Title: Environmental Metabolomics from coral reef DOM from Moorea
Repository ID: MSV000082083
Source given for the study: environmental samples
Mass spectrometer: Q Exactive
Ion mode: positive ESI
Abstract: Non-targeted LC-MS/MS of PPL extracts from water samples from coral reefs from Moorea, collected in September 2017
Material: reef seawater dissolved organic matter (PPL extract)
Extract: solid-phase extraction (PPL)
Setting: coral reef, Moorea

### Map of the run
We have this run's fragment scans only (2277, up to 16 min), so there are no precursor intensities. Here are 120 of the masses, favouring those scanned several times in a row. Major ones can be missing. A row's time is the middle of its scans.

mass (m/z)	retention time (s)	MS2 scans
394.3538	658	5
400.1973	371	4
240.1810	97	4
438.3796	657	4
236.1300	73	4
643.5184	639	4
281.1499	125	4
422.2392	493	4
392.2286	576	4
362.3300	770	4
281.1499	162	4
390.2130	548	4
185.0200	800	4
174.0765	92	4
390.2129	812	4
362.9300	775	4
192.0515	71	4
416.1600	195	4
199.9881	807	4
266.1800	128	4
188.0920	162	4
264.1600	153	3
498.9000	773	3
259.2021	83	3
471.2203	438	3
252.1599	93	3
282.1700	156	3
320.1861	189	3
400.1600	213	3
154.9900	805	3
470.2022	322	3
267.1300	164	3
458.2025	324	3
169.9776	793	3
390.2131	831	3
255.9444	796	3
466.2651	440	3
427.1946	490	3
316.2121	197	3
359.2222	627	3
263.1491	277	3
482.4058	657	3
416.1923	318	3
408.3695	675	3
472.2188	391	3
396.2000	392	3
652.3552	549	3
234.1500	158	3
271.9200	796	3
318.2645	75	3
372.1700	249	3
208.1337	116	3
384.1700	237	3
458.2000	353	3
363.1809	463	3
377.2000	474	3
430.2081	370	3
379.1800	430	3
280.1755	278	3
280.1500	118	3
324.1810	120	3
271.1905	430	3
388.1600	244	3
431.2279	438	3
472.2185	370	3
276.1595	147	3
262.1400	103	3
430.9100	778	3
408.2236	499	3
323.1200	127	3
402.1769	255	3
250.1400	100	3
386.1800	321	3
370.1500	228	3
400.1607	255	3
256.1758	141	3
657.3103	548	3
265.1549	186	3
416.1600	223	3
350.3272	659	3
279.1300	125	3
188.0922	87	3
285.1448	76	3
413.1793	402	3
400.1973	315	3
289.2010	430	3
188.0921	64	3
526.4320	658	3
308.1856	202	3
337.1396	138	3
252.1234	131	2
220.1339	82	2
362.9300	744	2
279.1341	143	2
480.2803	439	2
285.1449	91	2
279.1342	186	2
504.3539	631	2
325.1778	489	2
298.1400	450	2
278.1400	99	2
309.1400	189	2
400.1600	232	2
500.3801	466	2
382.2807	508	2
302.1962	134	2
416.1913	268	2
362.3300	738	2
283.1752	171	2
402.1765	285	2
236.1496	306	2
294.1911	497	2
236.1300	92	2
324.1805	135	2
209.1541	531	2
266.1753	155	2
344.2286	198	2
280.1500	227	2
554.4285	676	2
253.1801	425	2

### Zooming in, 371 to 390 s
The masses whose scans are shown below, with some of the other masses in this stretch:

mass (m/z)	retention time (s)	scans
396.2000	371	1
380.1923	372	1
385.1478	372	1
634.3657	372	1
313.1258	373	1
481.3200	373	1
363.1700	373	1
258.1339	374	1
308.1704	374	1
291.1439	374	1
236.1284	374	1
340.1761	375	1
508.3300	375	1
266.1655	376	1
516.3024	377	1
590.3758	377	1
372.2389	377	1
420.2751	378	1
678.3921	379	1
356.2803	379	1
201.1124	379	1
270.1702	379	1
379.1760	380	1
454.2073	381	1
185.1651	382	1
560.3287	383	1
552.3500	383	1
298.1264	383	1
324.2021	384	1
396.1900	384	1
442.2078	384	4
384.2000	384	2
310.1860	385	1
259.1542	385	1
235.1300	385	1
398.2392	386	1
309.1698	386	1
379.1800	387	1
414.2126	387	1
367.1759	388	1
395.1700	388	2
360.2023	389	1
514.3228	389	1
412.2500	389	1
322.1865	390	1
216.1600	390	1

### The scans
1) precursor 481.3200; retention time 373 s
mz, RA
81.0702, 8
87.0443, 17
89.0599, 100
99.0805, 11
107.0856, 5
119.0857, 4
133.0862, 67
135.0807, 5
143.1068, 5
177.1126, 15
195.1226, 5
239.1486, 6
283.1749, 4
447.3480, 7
Candidate ion formulas, none certain: C24H49O7S+, score 0.14. Low-mass fragments fit 133.0862 C6H13O3+, 99.0805 C6H11O+, 89.0599 C4H9O2+, 87.0443 C4H7O2+, 81.0702 C6H9+.

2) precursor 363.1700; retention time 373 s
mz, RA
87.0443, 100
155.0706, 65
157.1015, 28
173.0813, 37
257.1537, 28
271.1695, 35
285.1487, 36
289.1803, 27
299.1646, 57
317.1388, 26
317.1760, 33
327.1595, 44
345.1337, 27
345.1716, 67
Reads as calcium adduct ion (CaC15H31O7+). (p = 0.62)

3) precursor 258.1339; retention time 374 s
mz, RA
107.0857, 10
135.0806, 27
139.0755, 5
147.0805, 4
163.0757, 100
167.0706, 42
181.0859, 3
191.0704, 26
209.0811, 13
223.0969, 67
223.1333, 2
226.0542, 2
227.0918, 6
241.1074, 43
C12H20NO5+; most likely C12H16O5 as [M+NH4]+. No structure assigned. (p = 0.99).
Annotated peaks:
  107.0857: C8H11+ (C4H9NO5 lost)
  135.0806: C9H11O+ (C3H9NO4 lost)
  139.0755: C8H11O2+ (C4H9NO3 lost)
  163.0757: C10H11O2+
  167.0706: C9H11O3+ (C3H9NO2 lost)
  191.0704: C11H11O3+
  209.0811: C11H13O4+
  223.0969: C12H15O4+ (H2O + NH3 lost)
  227.0918: C11H15O5+ (CH5N lost)
  241.1074: C12H17O5+ (NH3 lost)

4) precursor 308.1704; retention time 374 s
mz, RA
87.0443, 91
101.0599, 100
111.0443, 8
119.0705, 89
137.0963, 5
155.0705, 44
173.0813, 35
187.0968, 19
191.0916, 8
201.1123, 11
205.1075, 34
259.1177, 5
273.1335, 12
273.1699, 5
Tentatively COC(=O)CC(C)OC(=O)CC(C)OC(=O)CC(C)O (C13H22O7, [M+NH4]+). (p = 0.51).
Structure candidates for C13H22O7 [M+NH4]+, most likely first:
  COC(=O)CC(C)OC(=O)CC(C)OC(=O)CC(C)O 0.51
  none of these 0.49
Annotated peaks:
  87.0443: C4H7O2+
  101.0599: C5H9O2+
  111.0443: C6H7O2+
  119.0705: C5H11O3+ (C8H15NO4 lost)
  137.0963: C9H13O+
  155.0705: C8H11O3+
  173.0813: C8H13O4+ (C5H13NO3 lost)
  187.0968: C9H15O4+ (C4H11NO3 lost)
  191.0916: C8H15O5+ (C5H11NO2 lost)
  201.1123: C10H17O4+ (C3H9NO3 lost)
  205.1075: C9H17O5+ (C4H9NO2 lost)
  259.1177: C12H19O6+
  273.1335: C13H21O6+ (H2O + NH3 lost)

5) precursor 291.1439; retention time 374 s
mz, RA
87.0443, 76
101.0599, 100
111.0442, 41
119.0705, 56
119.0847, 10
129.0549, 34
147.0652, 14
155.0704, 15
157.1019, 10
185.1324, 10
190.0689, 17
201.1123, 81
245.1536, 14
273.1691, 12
Appears at about the same time as scan 4, and together they fit one molecule, C13H22O7, as [M+NH4]+ there and [M+H]+ here. That would make the ion C13H23O7+.
Annotated peaks:
  87.0443: C4H7O2+
  101.0599: C5H9O2+ (C8H14O5 lost)
  111.0442: C6H7O2+ (C7H16O5 lost)
  119.0705: C5H11O3+ (C8H12O4 lost)
  129.0549: C6H9O3+ (C7H14O4 lost)
  147.0652: C6H11O4+ (C7H12O3 lost)
  155.0704: C8H11O3+ (C5H12O4 lost)
  157.1019: C12H13+
  201.1123: C10H17O4+ (C3H6O3 lost)

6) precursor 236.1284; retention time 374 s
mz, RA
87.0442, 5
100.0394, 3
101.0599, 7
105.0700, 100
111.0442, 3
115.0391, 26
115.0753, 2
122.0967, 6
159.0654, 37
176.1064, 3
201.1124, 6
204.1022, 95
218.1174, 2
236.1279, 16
C13H18NO3+; most likely C13H17NO3 as [M+H]+. No structure assigned. (p = 0.99).
Structure candidates for C13H17NO3 [M+H]+, most likely first:
  methyl 4-oxo-4-(2-phenylethylamino)butanoate, COC(=O)CCC(=O)NCCc1ccccc1 (in silico) 0.14
  5-oxo-5-(2-phenylethylamino)pentanoic acid, O=C(O)CCCC(=O)NCCc1ccccc1 0.05
  none of these 0.81
Annotated peaks:
  87.0442: C4H7O2+ (C9H11NO lost)
  101.0599: C5H9O2+ (C8H9NO lost)
  105.0700: C8H9+ (C5H9NO3 lost)
  115.0391: C5H7O3+ (C8H11N lost)
  122.0967: C8H12N+ (C5H6O3 lost)
  204.1022: C12H14NO2+ (CH4O lost)
  236.1279: C13H18NO3+ precursor

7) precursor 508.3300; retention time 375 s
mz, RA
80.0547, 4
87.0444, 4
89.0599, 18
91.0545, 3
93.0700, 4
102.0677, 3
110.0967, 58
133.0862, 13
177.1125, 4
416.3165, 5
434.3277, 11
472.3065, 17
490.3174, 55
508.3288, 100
C28H46NO7+; most likely C28H45NO7 as [M+H]+. No structure assigned. (p = 0.85).
Annotated peaks:
  87.0444: C4H7O2+
  91.0545: C7H7+
  93.0700: C7H9+
  110.0967: C7H12N+
  416.3165: C26H42NO3+ (C2H4O4 lost)
  434.3277: C26H44NO4+ (C2H2O3 lost)
  472.3065: C28H42NO5+ (2 H2O lost)
  490.3174: C28H44NO6+ (H2O lost)
  508.3288: C28H46NO7+ precursor

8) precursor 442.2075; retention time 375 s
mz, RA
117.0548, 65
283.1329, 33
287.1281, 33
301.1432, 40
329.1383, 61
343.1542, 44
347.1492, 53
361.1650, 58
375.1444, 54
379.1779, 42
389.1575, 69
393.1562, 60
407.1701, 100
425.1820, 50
C21H32NO9+; most likely C21H28O9 as [M+NH4]+. No structure assigned. (p = 0.96).
Annotated peaks:
  117.0548: C5H9O3+
  283.1329: C18H19O3+
  301.1432: C18H21O4+
  329.1383: C19H21O5+
  343.1542: C20H23O5+
  347.1492: C19H23O6+
  361.1650: C20H25O6+
  375.1444: C20H23O7+
  393.1562: C20H25O8+
  407.1701: C21H27O8+ (H2O + NH3 lost)
  425.1820: C21H29O9+ (NH3 lost)

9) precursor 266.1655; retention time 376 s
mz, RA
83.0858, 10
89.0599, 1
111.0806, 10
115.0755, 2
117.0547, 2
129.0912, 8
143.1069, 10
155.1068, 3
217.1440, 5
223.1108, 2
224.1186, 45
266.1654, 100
C17H20N3+; most likely C17H19N3 as [M+H]+. No structure assigned. (p = 0.80).
Annotated peaks:
  83.0858: C6H11+ (C11H9N3 lost)
  224.1186: C14H14N3+ (C3H6 lost)
  266.1654: C17H20N3+ precursor

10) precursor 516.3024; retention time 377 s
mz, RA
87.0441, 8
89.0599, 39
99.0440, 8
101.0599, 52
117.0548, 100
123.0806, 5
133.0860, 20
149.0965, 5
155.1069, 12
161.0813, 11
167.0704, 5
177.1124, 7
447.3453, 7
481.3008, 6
Candidate ion formulas, none certain: C22H46NO12+, score 0.56. If right, neutral C22H42O12, [M+NH4]+. Assuming C22H46NO12+: fragment formulas: 177.1124 C8H17O4+, 167.0704 C9H11O3+, 161.0813 C7H13O4+, 155.1069 C9H15O2+, 149.0965 C10H13O+, 133.0860 C6H13O3+, 123.0806 C8H11O+, 117.0548 C5H9O3+, 101.0599 C5H9O2+, 99.0440 C5H7O2+, 89.0599 C4H9O2+, 87.0441 C4H7O2+.

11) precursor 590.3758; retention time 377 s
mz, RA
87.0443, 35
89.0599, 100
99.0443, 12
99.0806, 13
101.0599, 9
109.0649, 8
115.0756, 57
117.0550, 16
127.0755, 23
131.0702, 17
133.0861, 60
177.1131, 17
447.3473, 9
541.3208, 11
C26H56NO13+; most likely C26H52O13 as [M+NH4]+. No structure assigned. (p = 0.96).
Structure candidates for C26H52O13 [M+NH4]+, most likely first:
  C=COCCOCCOCCOCCOCCOCCOCCOCCOCCOCCOCCOCCO 0.25
  C=CCOCC(O)COCCOCCOCCOCCOCCOCCOCCOCCOCCOCCO 0.04
  none of these 0.71
Annotated peaks:
  87.0443: C4H7O2+
  89.0599: C4H9O2+
  99.0443: C5H7O2+
  99.0806: C6H11O+
  101.0599: C5H9O2+
  109.0649: C7H9O+
  115.0756: C6H11O2+
  117.0550: C5H9O3+
  127.0755: C7H11O2+
  131.0702: C6H11O3+
  133.0861: C6H13O3+
  177.1131: C8H17O4+
  541.3208: C25H49O12+

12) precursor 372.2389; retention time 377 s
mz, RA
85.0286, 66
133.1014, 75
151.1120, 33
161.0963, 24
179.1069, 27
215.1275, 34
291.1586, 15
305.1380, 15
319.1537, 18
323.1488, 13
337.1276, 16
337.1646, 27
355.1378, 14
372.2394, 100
Ion formula C19H34NO6+; adduct and structure open. (p = 0.97). Likely class: Fatty Acyls.
Annotated peaks:
  85.0286: C4H5O2+
  133.1014: C10H13+
  151.1120: C10H15O+
  161.0963: C11H13O+
  179.1069: C11H15O2+ (C8H19NO4 lost)
  215.1275: C11H19O4+ (C8H15NO2 lost)
  291.1586: C17H23O4+
  372.2394: C19H34NO6+ precursor

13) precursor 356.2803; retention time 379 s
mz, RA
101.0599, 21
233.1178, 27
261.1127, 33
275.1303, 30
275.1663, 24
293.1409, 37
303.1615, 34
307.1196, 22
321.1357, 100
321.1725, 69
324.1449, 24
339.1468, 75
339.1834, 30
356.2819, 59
Tentative composition C20H38NO4+. Some main peaks are unassigned, so the spectrum may be mixed.

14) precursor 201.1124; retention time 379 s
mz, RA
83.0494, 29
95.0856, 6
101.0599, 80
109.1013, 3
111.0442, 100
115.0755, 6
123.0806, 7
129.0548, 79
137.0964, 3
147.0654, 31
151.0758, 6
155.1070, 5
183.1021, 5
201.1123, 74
Ion formula C10H17O4+; adduct and structure open. (p = 1.00).
Annotated peaks:
  83.0494: C5H7O+ (C5H10O3 lost)
  95.0856: C7H11+ (C3H6O4 lost)
  101.0599: C5H9O2+ (C5H8O2 lost)
  111.0442: C6H7O2+ (C4H10O2 lost)
  115.0755: C6H11O2+ (C4H6O2 lost)
  123.0806: C8H11O+ (C2H6O3 lost)
  129.0548: C6H9O3+ (C4H8O lost)
  147.0654: C6H11O4+ (C4H6 lost)
  151.0758: C9H11O2+
  155.1070: C9H15O2+ (CH2O2 lost)
  183.1021: C10H15O3+ (H2O lost)
  201.1123: C10H17O4+ precursor

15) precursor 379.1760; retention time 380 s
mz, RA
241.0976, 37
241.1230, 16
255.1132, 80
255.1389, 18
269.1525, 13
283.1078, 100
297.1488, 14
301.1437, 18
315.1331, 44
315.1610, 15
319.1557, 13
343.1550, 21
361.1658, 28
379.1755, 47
C20H27O7+; most likely C20H26O7 as [M+H]+. No structure assigned.

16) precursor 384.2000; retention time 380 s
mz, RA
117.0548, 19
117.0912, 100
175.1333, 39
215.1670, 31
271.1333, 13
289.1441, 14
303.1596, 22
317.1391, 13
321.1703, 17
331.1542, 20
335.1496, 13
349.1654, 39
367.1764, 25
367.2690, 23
Ion formula C19H30NO7+; adduct and structure open. (p = 1.00).
Annotated peaks:
  117.0548: C5H9O3+
  117.0912: C6H13O2+
  175.1333: C9H19O3+
  215.1670: C15H21N+•
  271.1333: C17H19O3+
  289.1441: C17H21O4+
  303.1596: C18H23O4+
  317.1391: C18H21O5+
  321.1703: C18H25O5+ (CH5NO2 lost)
  331.1542: C19H23O5+ (2 H2O + NH3 lost)
  335.1496: C18H23O6+
  349.1654: C19H25O6+ (H2O + NH3 lost)
  367.1764: C19H27O7+ (NH3 lost)

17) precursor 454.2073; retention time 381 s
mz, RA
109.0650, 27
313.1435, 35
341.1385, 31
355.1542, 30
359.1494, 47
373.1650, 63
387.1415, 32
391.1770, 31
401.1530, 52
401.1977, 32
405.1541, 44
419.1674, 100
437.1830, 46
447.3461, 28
Ion formula C22H32NO9+; adduct and structure open. (p = 1.00).
Annotated peaks:
  109.0650: C7H9O+
  313.1435: C19H21O4+
  341.1385: C20H21O5+
  355.1542: C21H23O5+
  359.1494: C20H23O6+
  373.1650: C21H25O6+
  391.1770: C21H27O7+ (CH5NO2 lost)
  405.1541: C21H25O8+
  437.1830: C22H29O9+ (NH3 lost)

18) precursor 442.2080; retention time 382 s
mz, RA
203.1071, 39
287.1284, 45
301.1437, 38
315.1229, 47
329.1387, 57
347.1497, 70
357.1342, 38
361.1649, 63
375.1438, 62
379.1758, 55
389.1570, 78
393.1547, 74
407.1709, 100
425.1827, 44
C21H32NO9+; most likely C21H28O9 as [M+NH4]+. No structure assigned. (p = 0.95).
Annotated peaks:
  203.1071: C13H15O2+
  301.1437: C18H21O4+
  315.1229: C18H19O5+
  329.1387: C19H21O5+
  347.1497: C19H23O6+
  357.1342: C20H21O6+
  361.1649: C20H25O6+
  375.1438: C20H23O7+
  379.1758: C20H27O7+ (CH5NO2 lost)
  393.1547: C20H25O8+
  407.1709: C21H27O8+ (H2O + NH3 lost)
  425.1827: C21H29O9+ (NH3 lost)

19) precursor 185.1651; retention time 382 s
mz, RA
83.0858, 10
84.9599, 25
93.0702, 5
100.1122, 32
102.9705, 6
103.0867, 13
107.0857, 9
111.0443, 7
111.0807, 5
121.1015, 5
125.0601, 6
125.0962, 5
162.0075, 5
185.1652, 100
Tentative composition C10H21N2O+. (p = 0.83).
Annotated peaks:
  83.0858: C6H11+ (C4H10N2O lost)
  93.0702: C7H9+
  100.1122: C6H14N+ (C4H7NO lost)
  103.0867: C4H11N2O+ (C6H10 lost)
  107.0857: C8H11+
  111.0807: C7H11O+ (C3H10N2 lost)
  121.1015: C9H13+
  125.0962: C8H13O+ (C2H8N2 lost)
  185.1652: C10H21N2O+ precursor

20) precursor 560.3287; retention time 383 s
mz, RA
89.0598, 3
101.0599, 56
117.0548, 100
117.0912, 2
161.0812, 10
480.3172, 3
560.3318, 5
C24H50NO13+; most likely C24H46O13 as [M+NH4]+. No structure assigned. (p = 0.99).
Structure candidates for C24H46O13 [M+NH4]+, most likely first:
  CCOC(=O)CCOCCOCCOCCOCCOCCOCCOCCOCCOCC(=O)OC 0.10
  COC(=O)CCCOCCOCCOCCOCCOCCOCCOCCOCCOCC(=O)OC (in silico) 0.04
  COC(=O)COCCOCCOCCOCCOCCOCCOCCOCCOCCOCC(C)=O (in silico) 0.03
  none of these 0.83
Annotated peaks:
  101.0599: C5H9O2+
  117.0548: C5H9O3+
  161.0812: C7H13O4+
  560.3318: C24H50NO13+ precursor

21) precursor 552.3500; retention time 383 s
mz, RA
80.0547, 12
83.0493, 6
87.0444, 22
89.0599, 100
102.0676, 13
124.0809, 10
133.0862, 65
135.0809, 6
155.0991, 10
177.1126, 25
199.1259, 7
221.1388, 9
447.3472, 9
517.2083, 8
Low-mass fragments fit 135.0809 C9H11O+, 133.0862 C6H13O3+, 89.0599 C4H9O2+, 87.0444 C4H7O2+, 83.0493 C5H7O+.

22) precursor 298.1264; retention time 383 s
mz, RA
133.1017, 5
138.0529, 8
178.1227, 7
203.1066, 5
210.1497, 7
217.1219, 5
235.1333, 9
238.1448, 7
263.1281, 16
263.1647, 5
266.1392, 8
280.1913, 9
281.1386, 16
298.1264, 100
Low-mass fragments fit 133.1017 C10H13+.

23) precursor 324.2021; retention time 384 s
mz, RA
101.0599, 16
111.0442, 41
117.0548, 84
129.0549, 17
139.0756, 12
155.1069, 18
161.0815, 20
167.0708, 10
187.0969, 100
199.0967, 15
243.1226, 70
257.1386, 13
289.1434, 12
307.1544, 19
C14H30NO7+; most likely C14H26O7 as [M+NH4]+. No structure assigned. A better scan would help confirm this. (p = 0.90).
Annotated peaks:
  101.0599: C5H9O2+
  111.0442: C6H7O2+
  117.0548: C5H9O3+
  129.0549: C6H9O3+
  139.0756: C8H11O2+
  155.1069: C9H15O2+
  161.0815: C7H13O4+ (C7H17NO3 lost)
  167.0708: C9H11O3+
  243.1226: C12H19O5+
  257.1386: C13H21O5+

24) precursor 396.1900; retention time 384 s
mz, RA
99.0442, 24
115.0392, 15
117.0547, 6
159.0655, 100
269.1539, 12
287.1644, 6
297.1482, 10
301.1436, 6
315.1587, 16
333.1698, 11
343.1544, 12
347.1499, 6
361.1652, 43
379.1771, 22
Low-mass fragments fit 159.0655 C7H11O4+, 117.0547 C5H9O3+, 115.0392 C5H7O3+, 99.0442 C5H7O2+.

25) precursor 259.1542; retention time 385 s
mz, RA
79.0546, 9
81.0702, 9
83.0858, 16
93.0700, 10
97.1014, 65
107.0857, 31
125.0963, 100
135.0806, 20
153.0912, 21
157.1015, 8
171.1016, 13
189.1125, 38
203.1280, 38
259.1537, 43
Ion formula C13H23O5+; adduct and structure open. (p = 1.00).
Annotated peaks:
  79.0546: C6H7+ (C7H16O5 lost)
  81.0702: C6H9+ (C7H14O5 lost)
  83.0858: C6H11+ (C7H12O5 lost)
  93.0700: C7H9+ (C6H14O5 lost)
  97.1014: C7H13+ (C6H10O5 lost)
  107.0857: C8H11+ (C5H12O5 lost)
  125.0963: C8H13O+ (C5H10O4 lost)
  135.0806: C9H11O+
  153.0912: C9H13O2+ (C4H10O3 lost)
  157.1015: C12H13+
  171.1016: C9H15O3+ (C4H8O2 lost)
  189.1125: C9H17O4+ (C4H6O lost)
  203.1280: C10H19O4+ (C3H4O lost)
  259.1537: C13H23O5+ precursor

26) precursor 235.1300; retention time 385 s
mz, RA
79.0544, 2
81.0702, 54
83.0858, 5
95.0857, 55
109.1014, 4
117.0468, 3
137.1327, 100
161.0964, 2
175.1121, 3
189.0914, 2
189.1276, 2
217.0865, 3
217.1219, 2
Low-mass fragments fit 137.1327 C10H17+, 95.0857 C7H11+, 81.0702 C6H9+.

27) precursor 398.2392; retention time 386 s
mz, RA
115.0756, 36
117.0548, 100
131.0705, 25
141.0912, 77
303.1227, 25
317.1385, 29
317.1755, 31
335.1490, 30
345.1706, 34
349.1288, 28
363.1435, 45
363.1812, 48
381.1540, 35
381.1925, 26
C17H36NO9+; most likely C17H32O9 as [M+NH4]+. No structure assigned. Some main peaks are unassigned, so the spectrum may be mixed.

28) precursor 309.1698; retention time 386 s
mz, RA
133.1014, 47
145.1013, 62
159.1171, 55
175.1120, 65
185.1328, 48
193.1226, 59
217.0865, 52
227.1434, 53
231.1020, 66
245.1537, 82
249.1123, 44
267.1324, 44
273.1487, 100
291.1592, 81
C17H25O5+; most likely C17H24O5 as [M+H]+. No structure assigned. (p = 0.84).
Annotated peaks:
  133.1014: C10H13+ (C7H12O5 lost)
  145.1013: C11H13+ (C6H12O5 lost)
  159.1171: C12H15+ (C5H10O5 lost)
  175.1120: C12H15O+ (C5H10O4 lost)
  185.1328: C14H17+ (C3H8O5 lost)
  193.1226: C12H17O2+ (C5H8O3 lost)
  227.1434: C16H19O+
  231.1020: C14H15O3+
  245.1537: C16H21O2+ (CH2O2 + H2O lost)
  249.1123: C14H17O4+ (C3H8O lost)
  273.1487: C17H21O3+ (2 H2O lost)
  291.1592: C17H23O4+ (H2O lost)

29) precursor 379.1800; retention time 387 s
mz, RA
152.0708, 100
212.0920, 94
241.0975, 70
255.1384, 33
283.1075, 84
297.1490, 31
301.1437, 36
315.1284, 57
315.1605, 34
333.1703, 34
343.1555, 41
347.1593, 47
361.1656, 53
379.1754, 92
Low-mass fragments fit 152.0708 C8H10NO2+.

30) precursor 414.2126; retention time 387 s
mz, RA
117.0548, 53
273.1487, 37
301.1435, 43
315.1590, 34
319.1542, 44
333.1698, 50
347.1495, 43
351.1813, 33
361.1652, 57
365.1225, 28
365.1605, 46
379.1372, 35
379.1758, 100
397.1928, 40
C20H32NO8+; most likely C20H28O8 as [M+NH4]+. No structure assigned. (p = 0.98).
Annotated peaks:
  117.0548: C5H9O3+
  273.1487: C17H21O3+
  301.1435: C18H21O4+
  315.1590: C19H23O4+
  319.1542: C18H23O5+
  333.1698: C19H25O5+
  347.1495: C19H23O6+
  351.1813: C19H27O6+ (CH5NO2 lost)
  361.1652: C20H25O6+ (2 H2O + NH3 lost)
  365.1605: C19H25O7+
  379.1758: C20H27O7+ (H2O + NH3 lost)

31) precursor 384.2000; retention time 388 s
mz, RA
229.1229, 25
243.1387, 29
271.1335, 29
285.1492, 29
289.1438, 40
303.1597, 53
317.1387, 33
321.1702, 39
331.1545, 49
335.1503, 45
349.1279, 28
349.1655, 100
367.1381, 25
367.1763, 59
C19H30NO7+; most likely C19H26O7 as [M+NH4]+. No structure assigned. (p = 0.97).
Annotated peaks:
  243.1387: C16H19O2+
  271.1335: C17H19O3+
  285.1492: C18H21O3+
  289.1438: C17H21O4+
  303.1597: C18H23O4+
  317.1387: C18H21O5+
  321.1702: C18H25O5+ (CH5NO2 lost)
  331.1545: C19H23O5+ (2 H2O + NH3 lost)
  335.1503: C18H23O6+
  349.1655: C19H25O6+ (H2O + NH3 lost)
  367.1763: C19H27O7+ (NH3 lost)

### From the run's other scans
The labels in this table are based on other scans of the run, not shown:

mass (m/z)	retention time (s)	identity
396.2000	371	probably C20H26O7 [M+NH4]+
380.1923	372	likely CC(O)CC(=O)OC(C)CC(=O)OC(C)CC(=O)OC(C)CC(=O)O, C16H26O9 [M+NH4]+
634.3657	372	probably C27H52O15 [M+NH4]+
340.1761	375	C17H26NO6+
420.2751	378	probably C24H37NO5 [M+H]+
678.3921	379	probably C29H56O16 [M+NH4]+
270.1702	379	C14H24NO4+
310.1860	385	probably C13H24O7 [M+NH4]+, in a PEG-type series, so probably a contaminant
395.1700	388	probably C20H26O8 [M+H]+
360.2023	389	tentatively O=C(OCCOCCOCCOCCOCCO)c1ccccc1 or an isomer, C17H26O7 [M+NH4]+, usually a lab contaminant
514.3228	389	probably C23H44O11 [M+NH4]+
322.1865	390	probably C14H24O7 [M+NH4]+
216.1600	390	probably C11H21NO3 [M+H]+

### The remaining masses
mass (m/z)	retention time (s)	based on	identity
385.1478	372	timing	probably [M+Na]+ of the molecule that gives 380.1923 (C16H26O9)
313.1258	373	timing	probably [M+Na]+ of the molecule that gives 308.1704 (tentatively COC(=O)CC(C)OC(=O)CC(C)OC(=O)CC(C)O)
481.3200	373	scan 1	unlabelled
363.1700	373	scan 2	probably a calcium adduct ion
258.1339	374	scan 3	probably C12H16O5 [M+NH4]+
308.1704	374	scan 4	tentatively COC(=O)CC(C)OC(=O)CC(C)OC(=O)CC(C)O, C13H22O7 [M+NH4]+
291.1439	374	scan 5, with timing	probably [M+H]+ of the molecule that gives 308.1704 (tentatively COC(=O)CC(C)OC(=O)CC(C)OC(=O)CC(C)O)
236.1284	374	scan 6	probably C13H17NO3 [M+H]+
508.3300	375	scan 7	probably C28H45NO7 [M+H]+
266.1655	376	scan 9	probably C17H19N3 [M+H]+
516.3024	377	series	likely an ethoxylated polymer, in a series 44.026 Da apart in neutral mass
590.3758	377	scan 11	probably C26H52O13 [M+NH4]+, in a PEG-type series, so probably a contaminant
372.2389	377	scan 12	C19H34NO6+
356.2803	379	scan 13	tentatively C20H38NO4+ (the spectrum may be mixed)
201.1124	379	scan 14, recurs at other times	C10H17O4+ (perhaps background, or a peak's tail)
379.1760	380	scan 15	probably C20H26O7 [M+H]+
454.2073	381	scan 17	C22H32NO9+
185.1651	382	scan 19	tentatively C10H21N2O+
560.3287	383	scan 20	probably C24H46O13 [M+NH4]+, in a PEG-type series, so probably a contaminant
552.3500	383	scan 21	unlabelled
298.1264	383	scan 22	unlabelled
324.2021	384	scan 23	probably C14H26O7 [M+NH4]+
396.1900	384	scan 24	unlabelled
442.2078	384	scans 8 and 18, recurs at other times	probably C21H28O9 [M+NH4]+ (perhaps background, or a peak's tail)
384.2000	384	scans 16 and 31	probably C19H26O7 [M+NH4]+
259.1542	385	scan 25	C13H23O5+
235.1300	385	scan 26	unlabelled
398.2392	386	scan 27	probably C17H32O9 [M+NH4]+ (the spectrum may be mixed), in a PEG-type series, so probably a contaminant
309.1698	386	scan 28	probably C17H24O5 [M+H]+
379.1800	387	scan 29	unlabelled
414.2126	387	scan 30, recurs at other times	probably C20H28O8 [M+NH4]+ (perhaps background, or a peak's tail)
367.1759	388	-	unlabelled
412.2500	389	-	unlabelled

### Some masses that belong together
- At 372 s, 2 masses probably come from one molecule, likely CC(O)CC(=O)OC(C)CC(=O)OC(C)CC(=O)OC(C)CC(=O)O (C16H26O9): 380.1923 [M+NH4]+ and 385.1478 [M+Na]+.
- At 374 s, 3 masses probably come from one molecule, tentatively COC(=O)CC(C)OC(=O)CC(C)OC(=O)CC(C)O (C13H22O7): 308.1704 [M+NH4]+, 291.1439 [M+H]+ and 313.1258 [M+Na]+.